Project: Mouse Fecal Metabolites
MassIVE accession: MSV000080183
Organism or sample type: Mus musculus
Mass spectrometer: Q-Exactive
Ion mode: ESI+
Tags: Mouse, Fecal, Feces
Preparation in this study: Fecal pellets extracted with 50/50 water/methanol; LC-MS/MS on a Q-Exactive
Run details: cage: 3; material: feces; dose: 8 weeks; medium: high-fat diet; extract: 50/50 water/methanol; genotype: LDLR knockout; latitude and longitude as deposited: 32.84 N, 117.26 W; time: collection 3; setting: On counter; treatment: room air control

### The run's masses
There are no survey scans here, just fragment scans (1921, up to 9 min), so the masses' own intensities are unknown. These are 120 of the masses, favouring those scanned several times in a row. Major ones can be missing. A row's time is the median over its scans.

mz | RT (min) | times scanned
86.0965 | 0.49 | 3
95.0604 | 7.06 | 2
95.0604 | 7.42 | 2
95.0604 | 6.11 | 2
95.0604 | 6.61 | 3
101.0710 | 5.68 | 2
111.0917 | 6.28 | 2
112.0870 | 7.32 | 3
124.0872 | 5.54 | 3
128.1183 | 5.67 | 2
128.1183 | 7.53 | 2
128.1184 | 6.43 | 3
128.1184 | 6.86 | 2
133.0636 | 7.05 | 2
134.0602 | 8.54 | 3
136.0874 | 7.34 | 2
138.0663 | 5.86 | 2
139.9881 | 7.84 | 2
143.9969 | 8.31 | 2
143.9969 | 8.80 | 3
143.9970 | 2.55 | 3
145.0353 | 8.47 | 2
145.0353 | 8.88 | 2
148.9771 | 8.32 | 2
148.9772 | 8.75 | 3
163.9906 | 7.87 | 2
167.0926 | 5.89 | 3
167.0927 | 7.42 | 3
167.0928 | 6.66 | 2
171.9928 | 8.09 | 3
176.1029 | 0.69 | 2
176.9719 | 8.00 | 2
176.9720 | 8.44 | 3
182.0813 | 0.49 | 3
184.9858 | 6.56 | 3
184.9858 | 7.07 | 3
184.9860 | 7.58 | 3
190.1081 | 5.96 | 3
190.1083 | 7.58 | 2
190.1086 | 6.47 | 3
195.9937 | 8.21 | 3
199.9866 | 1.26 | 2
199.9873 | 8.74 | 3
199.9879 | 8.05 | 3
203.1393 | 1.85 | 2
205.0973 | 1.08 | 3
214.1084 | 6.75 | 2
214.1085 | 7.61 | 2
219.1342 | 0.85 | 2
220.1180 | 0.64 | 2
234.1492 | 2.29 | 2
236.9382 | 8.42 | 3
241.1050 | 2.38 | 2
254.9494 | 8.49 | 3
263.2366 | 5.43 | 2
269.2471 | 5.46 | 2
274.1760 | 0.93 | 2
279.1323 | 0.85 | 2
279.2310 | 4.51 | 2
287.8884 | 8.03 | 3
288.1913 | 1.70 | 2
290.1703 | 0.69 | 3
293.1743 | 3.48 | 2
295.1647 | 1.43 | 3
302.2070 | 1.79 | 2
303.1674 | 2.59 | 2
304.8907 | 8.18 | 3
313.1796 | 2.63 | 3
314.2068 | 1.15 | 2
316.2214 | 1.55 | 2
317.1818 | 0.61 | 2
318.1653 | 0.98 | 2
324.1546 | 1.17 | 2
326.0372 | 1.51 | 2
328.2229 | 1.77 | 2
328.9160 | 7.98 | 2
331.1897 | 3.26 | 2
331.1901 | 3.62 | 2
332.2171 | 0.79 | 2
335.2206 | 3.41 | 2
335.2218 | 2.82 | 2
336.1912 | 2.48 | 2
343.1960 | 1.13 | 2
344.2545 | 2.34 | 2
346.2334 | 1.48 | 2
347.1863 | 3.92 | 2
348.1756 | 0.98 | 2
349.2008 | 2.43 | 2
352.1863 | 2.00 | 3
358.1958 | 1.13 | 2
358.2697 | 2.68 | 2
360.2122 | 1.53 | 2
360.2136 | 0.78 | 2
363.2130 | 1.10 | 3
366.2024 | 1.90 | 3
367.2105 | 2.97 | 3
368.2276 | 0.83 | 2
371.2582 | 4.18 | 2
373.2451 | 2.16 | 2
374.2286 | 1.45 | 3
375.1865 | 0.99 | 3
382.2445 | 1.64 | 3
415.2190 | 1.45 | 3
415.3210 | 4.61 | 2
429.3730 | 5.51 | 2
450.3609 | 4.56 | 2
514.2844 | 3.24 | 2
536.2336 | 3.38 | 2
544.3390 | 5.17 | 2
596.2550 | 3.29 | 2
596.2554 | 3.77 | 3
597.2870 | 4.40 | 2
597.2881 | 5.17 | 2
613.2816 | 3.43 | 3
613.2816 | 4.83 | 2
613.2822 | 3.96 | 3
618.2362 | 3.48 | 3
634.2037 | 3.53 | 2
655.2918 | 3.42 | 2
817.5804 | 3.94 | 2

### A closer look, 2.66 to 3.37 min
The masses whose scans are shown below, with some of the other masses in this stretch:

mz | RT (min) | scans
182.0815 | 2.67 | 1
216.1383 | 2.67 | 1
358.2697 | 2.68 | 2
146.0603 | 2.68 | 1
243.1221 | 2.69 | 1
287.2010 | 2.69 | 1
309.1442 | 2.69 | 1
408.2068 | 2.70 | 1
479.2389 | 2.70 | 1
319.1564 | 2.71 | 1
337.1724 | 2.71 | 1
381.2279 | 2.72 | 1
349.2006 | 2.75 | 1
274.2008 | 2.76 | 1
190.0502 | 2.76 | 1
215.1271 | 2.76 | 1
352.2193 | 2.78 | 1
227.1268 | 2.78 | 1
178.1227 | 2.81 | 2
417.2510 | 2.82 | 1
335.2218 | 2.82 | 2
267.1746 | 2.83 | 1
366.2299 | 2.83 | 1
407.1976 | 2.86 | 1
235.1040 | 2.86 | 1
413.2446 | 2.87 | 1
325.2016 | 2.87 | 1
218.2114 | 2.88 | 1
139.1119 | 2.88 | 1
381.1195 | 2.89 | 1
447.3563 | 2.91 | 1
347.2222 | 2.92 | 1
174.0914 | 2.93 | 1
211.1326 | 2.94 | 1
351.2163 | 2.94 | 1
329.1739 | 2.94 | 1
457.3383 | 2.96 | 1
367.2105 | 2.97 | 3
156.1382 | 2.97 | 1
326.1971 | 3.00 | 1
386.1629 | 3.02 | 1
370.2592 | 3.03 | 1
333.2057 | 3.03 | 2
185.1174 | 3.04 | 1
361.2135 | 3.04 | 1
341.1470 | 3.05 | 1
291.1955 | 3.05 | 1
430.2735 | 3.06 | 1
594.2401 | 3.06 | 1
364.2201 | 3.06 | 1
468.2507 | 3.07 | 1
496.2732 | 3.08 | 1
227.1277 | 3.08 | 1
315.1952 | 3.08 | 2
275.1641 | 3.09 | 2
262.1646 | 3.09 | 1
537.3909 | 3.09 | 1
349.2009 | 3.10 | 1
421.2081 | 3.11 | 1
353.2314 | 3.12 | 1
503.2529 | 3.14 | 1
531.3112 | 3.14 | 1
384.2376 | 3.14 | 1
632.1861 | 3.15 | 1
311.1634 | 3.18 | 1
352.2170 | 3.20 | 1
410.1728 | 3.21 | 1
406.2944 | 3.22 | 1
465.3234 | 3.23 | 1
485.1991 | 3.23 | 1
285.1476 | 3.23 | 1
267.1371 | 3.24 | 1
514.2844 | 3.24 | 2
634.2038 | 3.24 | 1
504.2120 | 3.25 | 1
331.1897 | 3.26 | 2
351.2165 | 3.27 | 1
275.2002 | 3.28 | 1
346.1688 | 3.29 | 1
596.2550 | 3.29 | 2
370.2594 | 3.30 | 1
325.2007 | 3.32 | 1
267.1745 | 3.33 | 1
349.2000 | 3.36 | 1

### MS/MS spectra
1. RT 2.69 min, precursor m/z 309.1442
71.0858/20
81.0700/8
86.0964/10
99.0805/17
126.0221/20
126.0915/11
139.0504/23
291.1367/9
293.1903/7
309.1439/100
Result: Likely formula C15H20N2O5 ([M+H]+, ion C15H21N2O5+). A better scan would help confirm this.
Peaks: 71.0858 = C5H11+; 81.0700 = C6H9+; 86.0964 = C5H12N+; 99.0805 = C6H11O+; 126.0915 = C7H12NO+; 139.0504 = C6H7N2O2+; 309.1439 = precursor

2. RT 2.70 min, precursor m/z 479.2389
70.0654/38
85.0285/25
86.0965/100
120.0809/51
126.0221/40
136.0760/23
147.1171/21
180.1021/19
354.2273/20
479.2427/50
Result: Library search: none. Ranked ion formulas (unconfirmed): C24H35N2O8+ 0.17. Low-mass fragments fit 147.1171 C11H15+, 136.0760 C8H10NO+, 120.0809 C8H10N+, 86.0965 C5H12N+, 85.0285 C4H5O2+, 70.0654 C4H8N+.

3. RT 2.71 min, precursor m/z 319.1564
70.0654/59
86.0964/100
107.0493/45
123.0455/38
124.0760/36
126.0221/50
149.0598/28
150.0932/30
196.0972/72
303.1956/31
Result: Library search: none. No formula scored well. Low-mass fragments fit 124.0760 C7H10NO+, 86.0964 C5H12N+, 70.0654 C4H8N+.

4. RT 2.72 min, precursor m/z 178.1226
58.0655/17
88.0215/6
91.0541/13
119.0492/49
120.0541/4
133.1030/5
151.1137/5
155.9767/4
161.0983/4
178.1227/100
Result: Likely formula C11H15NO ([M+H]+, ion C11H16NO+). A better scan would help confirm this.
Peaks: 58.0655 = C3H8N+; 91.0541 = C7H7+; 119.0492 = C8H7O+; 178.1227 = precursor

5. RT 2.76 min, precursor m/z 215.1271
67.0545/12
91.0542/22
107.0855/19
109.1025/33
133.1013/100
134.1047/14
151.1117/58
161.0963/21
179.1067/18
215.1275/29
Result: Tentatively the lipid FA 11:2;O2 (C11H18O4, [M+H]+).
Peaks: 67.0545 = C5H7+; 91.0542 = C7H7+; 107.0855 = C8H11+; 133.1013 = C10H13+; 151.1117 = C10H15O+; 161.0963 = C11H13O+; 179.1067 = C11H15O2+; 215.1275 = precursor

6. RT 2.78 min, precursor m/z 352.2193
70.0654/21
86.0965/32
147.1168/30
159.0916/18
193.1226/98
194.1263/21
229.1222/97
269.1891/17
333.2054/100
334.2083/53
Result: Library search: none. No formula scored well. Mass differences fit H2O to 334.2083. Low-mass fragments fit 147.1168 C11H15+, 86.0965 C5H12N+, 70.0654 C4H8N+.

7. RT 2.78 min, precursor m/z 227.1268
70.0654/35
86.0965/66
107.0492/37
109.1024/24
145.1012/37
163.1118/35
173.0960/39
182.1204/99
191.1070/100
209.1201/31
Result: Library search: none. No formula scored well. Mass differences fit 2 H2O to 191.1070, 3 H2O to 173.0960, CH2O2 + H2O to 163.1118. Low-mass fragments fit 86.0965 C5H12N+, 70.0654 C4H8N+.

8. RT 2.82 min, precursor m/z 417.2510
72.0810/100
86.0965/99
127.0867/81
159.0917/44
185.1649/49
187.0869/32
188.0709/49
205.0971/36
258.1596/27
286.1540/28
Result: [M+H]+ of C22H32N4O4; a weak lead is CC(C)CC(NC(=O)C(N)C(C)C)C(=O)NC(Cc1c[nH]c2ccccc12)C(=O)O or something close to it. Class: Polypeptides.
Candidates for C22H32N4O4 [M+H]+, with the chance of each: CC(C)CC(NC(=O)C(N)C(C)C)C(=O)NC(Cc1c[nH]c2ccccc12)C(=O)O, p=0.14; CCC(C)C(NC(=O)C(N)C(C)C)C(=O)NC(Cc1c[nH]c2ccccc12)C(=O)O, p=0.05; not listed, p=0.81
Peaks: 72.0810 = C4H10N+; 86.0965 = C5H12N+; 127.0867 = C6H11N2O+; 159.0917 = C10H11N2+; 185.1649 = C10H21N2O+; 187.0869 = C11H11N2O+; 188.0709 = C11H10NO2+; 205.0971 = C11H13N2O2+; 258.1596 = C15H20N3O+; 286.1540 = C16H20N3O2+

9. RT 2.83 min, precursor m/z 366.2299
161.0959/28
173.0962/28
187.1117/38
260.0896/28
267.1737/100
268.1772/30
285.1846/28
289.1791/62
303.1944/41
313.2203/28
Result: Ion formula probably C20H32NO5+. This ion alone may not settle the call.
Peaks: 161.0959 = C11H13O+; 173.0962 = C12H13O+; 187.1117 = C13H15O+; 267.1737 = C19H23O+; 285.1846 = C19H25O2+; 289.1791 = C18H25O3+; 303.1944 = C19H27O3+

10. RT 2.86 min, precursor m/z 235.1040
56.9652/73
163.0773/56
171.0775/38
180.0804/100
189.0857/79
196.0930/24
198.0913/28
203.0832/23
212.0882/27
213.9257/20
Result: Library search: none. No formula scored well.

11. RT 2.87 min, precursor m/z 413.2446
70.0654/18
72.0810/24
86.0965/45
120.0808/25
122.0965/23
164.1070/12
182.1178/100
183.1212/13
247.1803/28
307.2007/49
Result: Ion formula probably C24H33N2O4+. A better scan would help confirm this.
Peaks: 70.0654 = C4H8N+; 72.0810 = C4H10N+; 86.0965 = C5H12N+; 120.0808 = C8H10N+; 122.0965 = C8H12N+; 164.1070 = C10H14NO+; 182.1178 = C10H16NO2+; 247.1803 = C15H23N2O+; 307.2007 = C17H27N2O3+

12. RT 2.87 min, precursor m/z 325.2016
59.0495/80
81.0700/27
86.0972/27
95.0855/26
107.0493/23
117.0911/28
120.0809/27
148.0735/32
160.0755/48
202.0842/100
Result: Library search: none. Ranked ion formulas (unconfirmed): C19H25N4O+ 0.40. Low-mass fragments fit 120.0809 C8H10N+, 95.0855 C7H11+, 86.0972 C5H12N+, 81.0700 C6H9+, 59.0495 C3H7O+.

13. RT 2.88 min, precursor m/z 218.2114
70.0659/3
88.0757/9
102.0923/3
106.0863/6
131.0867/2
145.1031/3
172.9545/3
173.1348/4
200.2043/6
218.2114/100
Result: The ion is C12H28NO2+.
Peaks: 70.0659 = C4H8N+; 88.0757 = C4H10NO+; 102.0923 = C5H12NO+; 106.0863 = C4H12NO2+; 218.2114 = precursor

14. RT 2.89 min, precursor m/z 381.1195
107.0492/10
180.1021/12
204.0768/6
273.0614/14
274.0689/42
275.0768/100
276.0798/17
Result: Ion formula probably C19H17N4O5+.
Peaks: 107.0492 = C7H7O+; 204.0768 = C10H10N3O2+; 273.0614 = C12H9N4O4+; 274.0689 = C12H10N4O4+•; 275.0768 = C12H11N4O4+

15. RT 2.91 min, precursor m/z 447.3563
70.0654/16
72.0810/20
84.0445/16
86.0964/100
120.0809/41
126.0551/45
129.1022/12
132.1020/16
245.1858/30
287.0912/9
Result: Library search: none. Ranked ion formulas (unconfirmed): C27H47N2O3+ 0.29. Low-mass fragments fit 120.0809 C8H10N+, 86.0964 C5H12N+, 84.0445 C4H6NO+, 72.0810 C4H10N+, 70.0654 C4H8N+.

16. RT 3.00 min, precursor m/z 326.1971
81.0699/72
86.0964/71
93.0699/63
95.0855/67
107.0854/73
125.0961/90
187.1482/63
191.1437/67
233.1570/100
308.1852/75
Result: The ion is C17H28NO5+.
Peaks: 81.0699 = C6H9+; 86.0964 = C5H12N+; 93.0699 = C7H9+; 95.0855 = C7H11+; 107.0854 = C8H11+; 125.0961 = C8H13O+; 187.1482 = C14H19+; 191.1437 = C13H19O+; 308.1852 = C17H26NO4+

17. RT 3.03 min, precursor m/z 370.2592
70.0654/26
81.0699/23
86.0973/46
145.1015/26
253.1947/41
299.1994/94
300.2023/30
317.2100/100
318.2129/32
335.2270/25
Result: Ion formula probably C20H36NO5+. This ion alone may not settle the call.
Peaks: 81.0699 = C6H9+; 145.1015 = C11H13+; 253.1947 = C19H25+; 299.1994 = C20H27O2+; 317.2100 = C20H29O3+

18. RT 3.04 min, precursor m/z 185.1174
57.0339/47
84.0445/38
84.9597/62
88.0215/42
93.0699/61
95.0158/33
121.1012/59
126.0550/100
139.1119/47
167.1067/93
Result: Likely formula C10H16O3 ([M+H]+, ion C10H17O3+). Much of the strong signal is not assigned to this ion.

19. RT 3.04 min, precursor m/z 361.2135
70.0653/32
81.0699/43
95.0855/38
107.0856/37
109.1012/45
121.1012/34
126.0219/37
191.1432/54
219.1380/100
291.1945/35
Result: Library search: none. Ranked ion formulas (unconfirmed): C20H29N2O4+ 0.26. Low-mass fragments fit 121.1012 C9H13+, 109.1012 C8H13+, 107.0856 C8H11+, 95.0855 C7H11+, 81.0699 C6H9+, 70.0653 C4H8N+.

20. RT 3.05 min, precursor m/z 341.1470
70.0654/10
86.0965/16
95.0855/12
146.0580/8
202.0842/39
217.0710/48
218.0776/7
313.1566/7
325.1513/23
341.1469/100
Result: Ion formula probably C17H22N2NaO4+. A better scan would help confirm this.
Peaks: 70.0654 = C4H8N+; 86.0965 = C5H12N+; 95.0855 = C7H11+; 146.0580 = C7H9NNaO+; 202.0842 = C10H13NNaO2+; 217.0710 = C10H12NNaO3+•; 218.0776 = C10H13NNaO3+; 341.1469 = precursor

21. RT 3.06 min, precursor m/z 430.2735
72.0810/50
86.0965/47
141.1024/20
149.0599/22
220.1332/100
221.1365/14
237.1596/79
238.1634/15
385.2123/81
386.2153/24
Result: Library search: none. No formula scored well. Low-mass fragments fit 86.0965 C5H12N+, 72.0810 C4H10N+.

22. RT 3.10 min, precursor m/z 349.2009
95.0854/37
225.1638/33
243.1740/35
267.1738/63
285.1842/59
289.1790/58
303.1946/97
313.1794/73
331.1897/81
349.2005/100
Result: The ion is C20H29O5+.
Peaks: 95.0854 = C7H11+; 225.1638 = C17H21+; 243.1740 = C17H23O+; 267.1738 = C19H23O+; 285.1842 = C19H25O2+; 289.1790 = C18H25O3+; 303.1946 = C19H27O3+; 313.1794 = C20H25O3+; 331.1897 = C20H27O4+; 349.2005 = precursor

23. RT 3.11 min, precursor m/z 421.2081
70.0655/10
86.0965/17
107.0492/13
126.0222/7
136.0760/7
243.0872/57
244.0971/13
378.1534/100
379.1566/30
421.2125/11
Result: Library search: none. No formula scored well. Low-mass fragments fit 136.0760 C8H10NO+, 86.0965 C5H12N+, 70.0655 C4H8N+.

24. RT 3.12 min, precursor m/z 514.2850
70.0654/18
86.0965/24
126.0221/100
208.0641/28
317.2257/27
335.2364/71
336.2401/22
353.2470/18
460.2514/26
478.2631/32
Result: The ion is C26H44NO7S+. Class: Steroids and steroid derivatives.
Peaks: 70.0654 = C4H8N+; 86.0965 = C5H12N+; 126.0221 = C2H8NO3S+; 208.0641 = C7H14NO4S+; 317.2257 = C24H29+; 335.2364 = C24H31O+; 353.2470 = C24H33O2+; 460.2514 = C26H38NO4S+; 478.2631 = C26H40NO5S+

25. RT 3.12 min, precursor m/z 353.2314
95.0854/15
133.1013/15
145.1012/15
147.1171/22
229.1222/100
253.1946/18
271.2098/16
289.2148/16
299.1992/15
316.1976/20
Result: Likely formula C20H32O5 ([M+H]+, ion C20H33O5+).

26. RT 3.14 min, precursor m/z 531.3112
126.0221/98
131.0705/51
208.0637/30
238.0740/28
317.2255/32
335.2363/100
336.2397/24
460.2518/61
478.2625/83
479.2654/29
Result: [M+NH4]+ of C26H43NO7S; a weak lead is 7-oxo-taurodeoxycholate, CC(CCC(=O)NCCS(=O)(=O)O)C1CCC2C3C(=O)CC4CC(O)CCC4(C)C3CC(O)C12C or something close to it. Class: Steroids and steroid derivatives.
Candidates for C26H43NO7S [M+NH4]+, with the chance of each: 7-oxo-taurodeoxycholate, CC(CCC(=O)NCCS(=O)(=O)O)C1CCC2C3C(=O)CC4CC(O)CCC4(C)C3CC(O)C12C, p=0.39; not listed, p=0.61
Peaks: 126.0221 = C2H8NO3S+; 131.0705 = C6H11O3+; 208.0637 = C7H14NO4S+; 238.0740 = C8H16NO5S+; 460.2518 = C26H38NO4S+; 478.2625 = C26H40NO5S+

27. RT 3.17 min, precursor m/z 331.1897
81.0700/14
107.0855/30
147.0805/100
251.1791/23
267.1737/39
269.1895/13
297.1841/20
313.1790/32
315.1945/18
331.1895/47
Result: The ion is C20H27O4+.
Peaks: 81.0700 = C6H9+; 107.0855 = C8H11+; 147.0805 = C10H11O+; 251.1791 = C19H23+; 267.1737 = C19H23O+; 269.1895 = C19H25O+; 313.1790 = C20H25O3+; 331.1895 = precursor

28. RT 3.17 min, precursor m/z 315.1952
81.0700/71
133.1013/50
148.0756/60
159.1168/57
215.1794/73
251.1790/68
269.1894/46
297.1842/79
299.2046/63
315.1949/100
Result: The ion is C20H27O3+.
Peaks: 81.0700 = C6H9+; 133.1013 = C10H13+; 159.1168 = C12H15+; 215.1794 = C16H23+; 251.1790 = C19H23+; 269.1894 = C19H25O+; 297.1842 = C20H25O2+; 315.1949 = precursor

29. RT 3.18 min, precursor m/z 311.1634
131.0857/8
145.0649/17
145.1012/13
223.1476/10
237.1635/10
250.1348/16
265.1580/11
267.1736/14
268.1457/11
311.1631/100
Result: Ion formula probably C20H23O3+. A better scan would help confirm this.
Peaks: 131.0857 = C10H11+; 145.0649 = C10H9O+; 145.1012 = C11H13+; 223.1476 = C17H19+; 237.1635 = C18H21+; 250.1348 = C18H18O+•; 265.1580 = C19H21O+; 267.1736 = C19H23O+; 268.1457 = C18H20O2+•; 311.1631 = precursor

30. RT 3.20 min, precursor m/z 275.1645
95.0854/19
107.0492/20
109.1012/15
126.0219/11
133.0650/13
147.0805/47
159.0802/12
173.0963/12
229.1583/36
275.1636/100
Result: The ion is C17H23O3+. Class: Prenol lipids.
Peaks: 95.0854 = C7H11+; 107.0492 = C7H7O+; 109.1012 = C8H13+; 133.0650 = C9H9O+; 147.0805 = C10H11O+; 159.0802 = C11H11O+; 173.0963 = C12H13O+; 229.1583 = C16H21O+; 275.1636 = precursor

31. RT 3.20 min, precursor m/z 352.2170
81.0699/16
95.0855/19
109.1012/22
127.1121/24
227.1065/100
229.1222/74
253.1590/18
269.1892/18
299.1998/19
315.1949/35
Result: Ion formula probably C16H34NO5S+. A better scan would help confirm this. Much of the strong signal is not assigned to this ion.

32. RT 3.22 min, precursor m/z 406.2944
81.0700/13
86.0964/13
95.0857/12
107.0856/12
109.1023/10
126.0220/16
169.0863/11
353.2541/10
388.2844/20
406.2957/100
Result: The ion is C24H40NO4+. A better scan would help confirm this.

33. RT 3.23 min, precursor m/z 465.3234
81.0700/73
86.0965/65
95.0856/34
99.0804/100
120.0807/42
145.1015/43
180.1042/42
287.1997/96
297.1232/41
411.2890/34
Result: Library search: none. No formula scored well. Low-mass fragments fit 145.1015 C11H13+, 120.0807 C8H10N+, 95.0856 C7H11+, 86.0965 C5H12N+, 81.0700 C6H9+.

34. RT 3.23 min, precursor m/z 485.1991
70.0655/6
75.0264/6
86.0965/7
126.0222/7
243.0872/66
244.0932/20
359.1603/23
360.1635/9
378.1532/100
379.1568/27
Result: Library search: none. No formula scored well. Low-mass fragments fit 86.0965 C5H12N+, 70.0655 C4H8N+.

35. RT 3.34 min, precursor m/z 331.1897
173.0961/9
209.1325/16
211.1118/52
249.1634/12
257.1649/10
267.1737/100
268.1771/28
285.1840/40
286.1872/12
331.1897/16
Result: The ion is C20H27O4+. Class: Prenol lipids.
Peaks: 173.0961 = C12H13O+; 209.1325 = C16H17+; 211.1118 = C15H15O+; 249.1634 = C19H21+; 267.1737 = C19H23O+; 285.1840 = C19H25O2+; 331.1897 = precursor

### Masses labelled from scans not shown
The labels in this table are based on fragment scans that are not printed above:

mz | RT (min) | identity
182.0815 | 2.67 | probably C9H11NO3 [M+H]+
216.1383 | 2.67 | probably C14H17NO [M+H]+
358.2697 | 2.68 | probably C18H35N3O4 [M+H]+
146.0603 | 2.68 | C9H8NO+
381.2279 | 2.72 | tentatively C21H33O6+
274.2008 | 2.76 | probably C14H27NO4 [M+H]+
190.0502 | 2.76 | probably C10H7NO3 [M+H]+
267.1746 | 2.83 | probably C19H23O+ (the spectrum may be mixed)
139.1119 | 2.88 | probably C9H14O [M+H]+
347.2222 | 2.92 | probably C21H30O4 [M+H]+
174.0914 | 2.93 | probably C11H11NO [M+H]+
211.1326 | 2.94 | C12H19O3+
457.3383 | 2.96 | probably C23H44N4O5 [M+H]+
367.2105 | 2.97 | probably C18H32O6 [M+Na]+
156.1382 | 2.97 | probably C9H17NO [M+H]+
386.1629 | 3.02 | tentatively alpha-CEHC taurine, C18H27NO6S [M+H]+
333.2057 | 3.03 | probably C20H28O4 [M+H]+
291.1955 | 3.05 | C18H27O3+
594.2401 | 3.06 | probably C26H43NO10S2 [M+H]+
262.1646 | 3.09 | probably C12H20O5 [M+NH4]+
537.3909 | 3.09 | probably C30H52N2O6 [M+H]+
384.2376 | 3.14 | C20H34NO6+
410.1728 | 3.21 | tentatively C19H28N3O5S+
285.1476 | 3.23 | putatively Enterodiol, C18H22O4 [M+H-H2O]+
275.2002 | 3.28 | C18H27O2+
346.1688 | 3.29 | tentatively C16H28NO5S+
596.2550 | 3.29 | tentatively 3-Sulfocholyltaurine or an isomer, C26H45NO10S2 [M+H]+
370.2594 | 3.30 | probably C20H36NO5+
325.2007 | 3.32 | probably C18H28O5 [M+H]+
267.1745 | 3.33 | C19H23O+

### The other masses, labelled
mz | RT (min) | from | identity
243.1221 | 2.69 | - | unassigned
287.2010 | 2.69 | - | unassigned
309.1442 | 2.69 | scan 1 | probably C15H20N2O5 [M+H]+
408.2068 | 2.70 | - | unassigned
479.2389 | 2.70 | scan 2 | unassigned
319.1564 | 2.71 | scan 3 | unassigned
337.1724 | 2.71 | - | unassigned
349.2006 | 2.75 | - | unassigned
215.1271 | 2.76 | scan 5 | tentatively FA 11:2;O2, C11H18O4 [M+H]+
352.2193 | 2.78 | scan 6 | unassigned
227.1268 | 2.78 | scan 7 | unassigned
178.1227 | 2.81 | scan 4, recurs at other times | probably C11H15NO [M+H]+ (perhaps background, or a peak's tail)
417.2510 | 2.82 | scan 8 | tentatively CC(C)CC(NC(=O)C(N)C(C)C)C(=O)NC(Cc1c[nH]c2ccccc12)C(=O)O or an isomer, C22H32N4O4 [M+H]+
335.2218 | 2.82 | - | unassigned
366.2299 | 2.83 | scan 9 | tentatively C20H32NO5+
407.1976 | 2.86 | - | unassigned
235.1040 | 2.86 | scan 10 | unassigned
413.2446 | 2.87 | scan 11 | tentatively C24H33N2O4+
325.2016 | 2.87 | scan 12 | unassigned
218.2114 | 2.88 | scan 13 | C12H28NO2+
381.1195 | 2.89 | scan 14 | tentatively C19H17N4O5+
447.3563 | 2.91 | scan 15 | unassigned
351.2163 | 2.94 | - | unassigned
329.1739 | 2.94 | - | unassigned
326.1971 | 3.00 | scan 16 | C17H28NO5+
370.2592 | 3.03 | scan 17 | tentatively C20H36NO5+
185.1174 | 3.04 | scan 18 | probably C10H16O3 [M+H]+ (the spectrum may be mixed)
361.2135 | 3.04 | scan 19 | unassigned
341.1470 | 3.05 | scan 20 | tentatively C17H22N2NaO4+
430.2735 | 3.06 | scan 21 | unassigned
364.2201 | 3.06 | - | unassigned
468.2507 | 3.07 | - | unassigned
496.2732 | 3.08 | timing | probably [M+H-H2O]+ of the molecule that gives 531.3112 (tentatively 7-oxo-taurodeoxycholate or an isomer)
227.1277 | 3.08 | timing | probably [M+H-H2O]+ of the molecule that gives 262.1646 (C12H20O5)
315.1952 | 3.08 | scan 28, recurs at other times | C20H27O3+ (perhaps background, or a peak's tail)
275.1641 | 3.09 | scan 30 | C17H23O3+
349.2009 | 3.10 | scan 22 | C20H29O5+
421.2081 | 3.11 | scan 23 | unassigned
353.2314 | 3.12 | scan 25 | probably C20H32O5 [M+H]+
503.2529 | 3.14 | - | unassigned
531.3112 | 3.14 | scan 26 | tentatively 7-oxo-taurodeoxycholate or an isomer, C26H43NO7S [M+NH4]+
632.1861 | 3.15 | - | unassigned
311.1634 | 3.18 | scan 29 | tentatively C20H23O3+
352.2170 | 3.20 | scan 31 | tentatively C16H34NO5S+ (the spectrum may be mixed)
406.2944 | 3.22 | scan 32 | probably C24H40NO4+
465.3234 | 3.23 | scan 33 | unassigned
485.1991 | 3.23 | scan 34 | unassigned
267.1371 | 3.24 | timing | probably [M+H-2H2O]+ of the molecule that gives 285.1476 (putatively Enterodiol)
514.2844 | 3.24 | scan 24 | C26H44NO7S+
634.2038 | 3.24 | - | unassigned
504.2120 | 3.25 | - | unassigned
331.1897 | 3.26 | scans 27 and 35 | C20H27O4+
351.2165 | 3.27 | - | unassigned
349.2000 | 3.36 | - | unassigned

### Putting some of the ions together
- At 3.09 min, 2 masses probably come from one molecule, C12H20O5: 262.1646 [M+NH4]+ and 227.1277 [M+H-H2O]+.
- At 3.14 min, 2 masses probably come from one molecule, tentatively 7-oxo-taurodeoxycholate or an isomer (C26H43NO7S): 531.3112 [M+NH4]+ and 496.2732 [M+H-H2O]+.
- At 3.23 min, 2 masses probably come from one molecule, putatively Enterodiol (C18H22O4): 285.1476 [M+H-H2O]+ and 267.1371 [M+H-2H2O]+.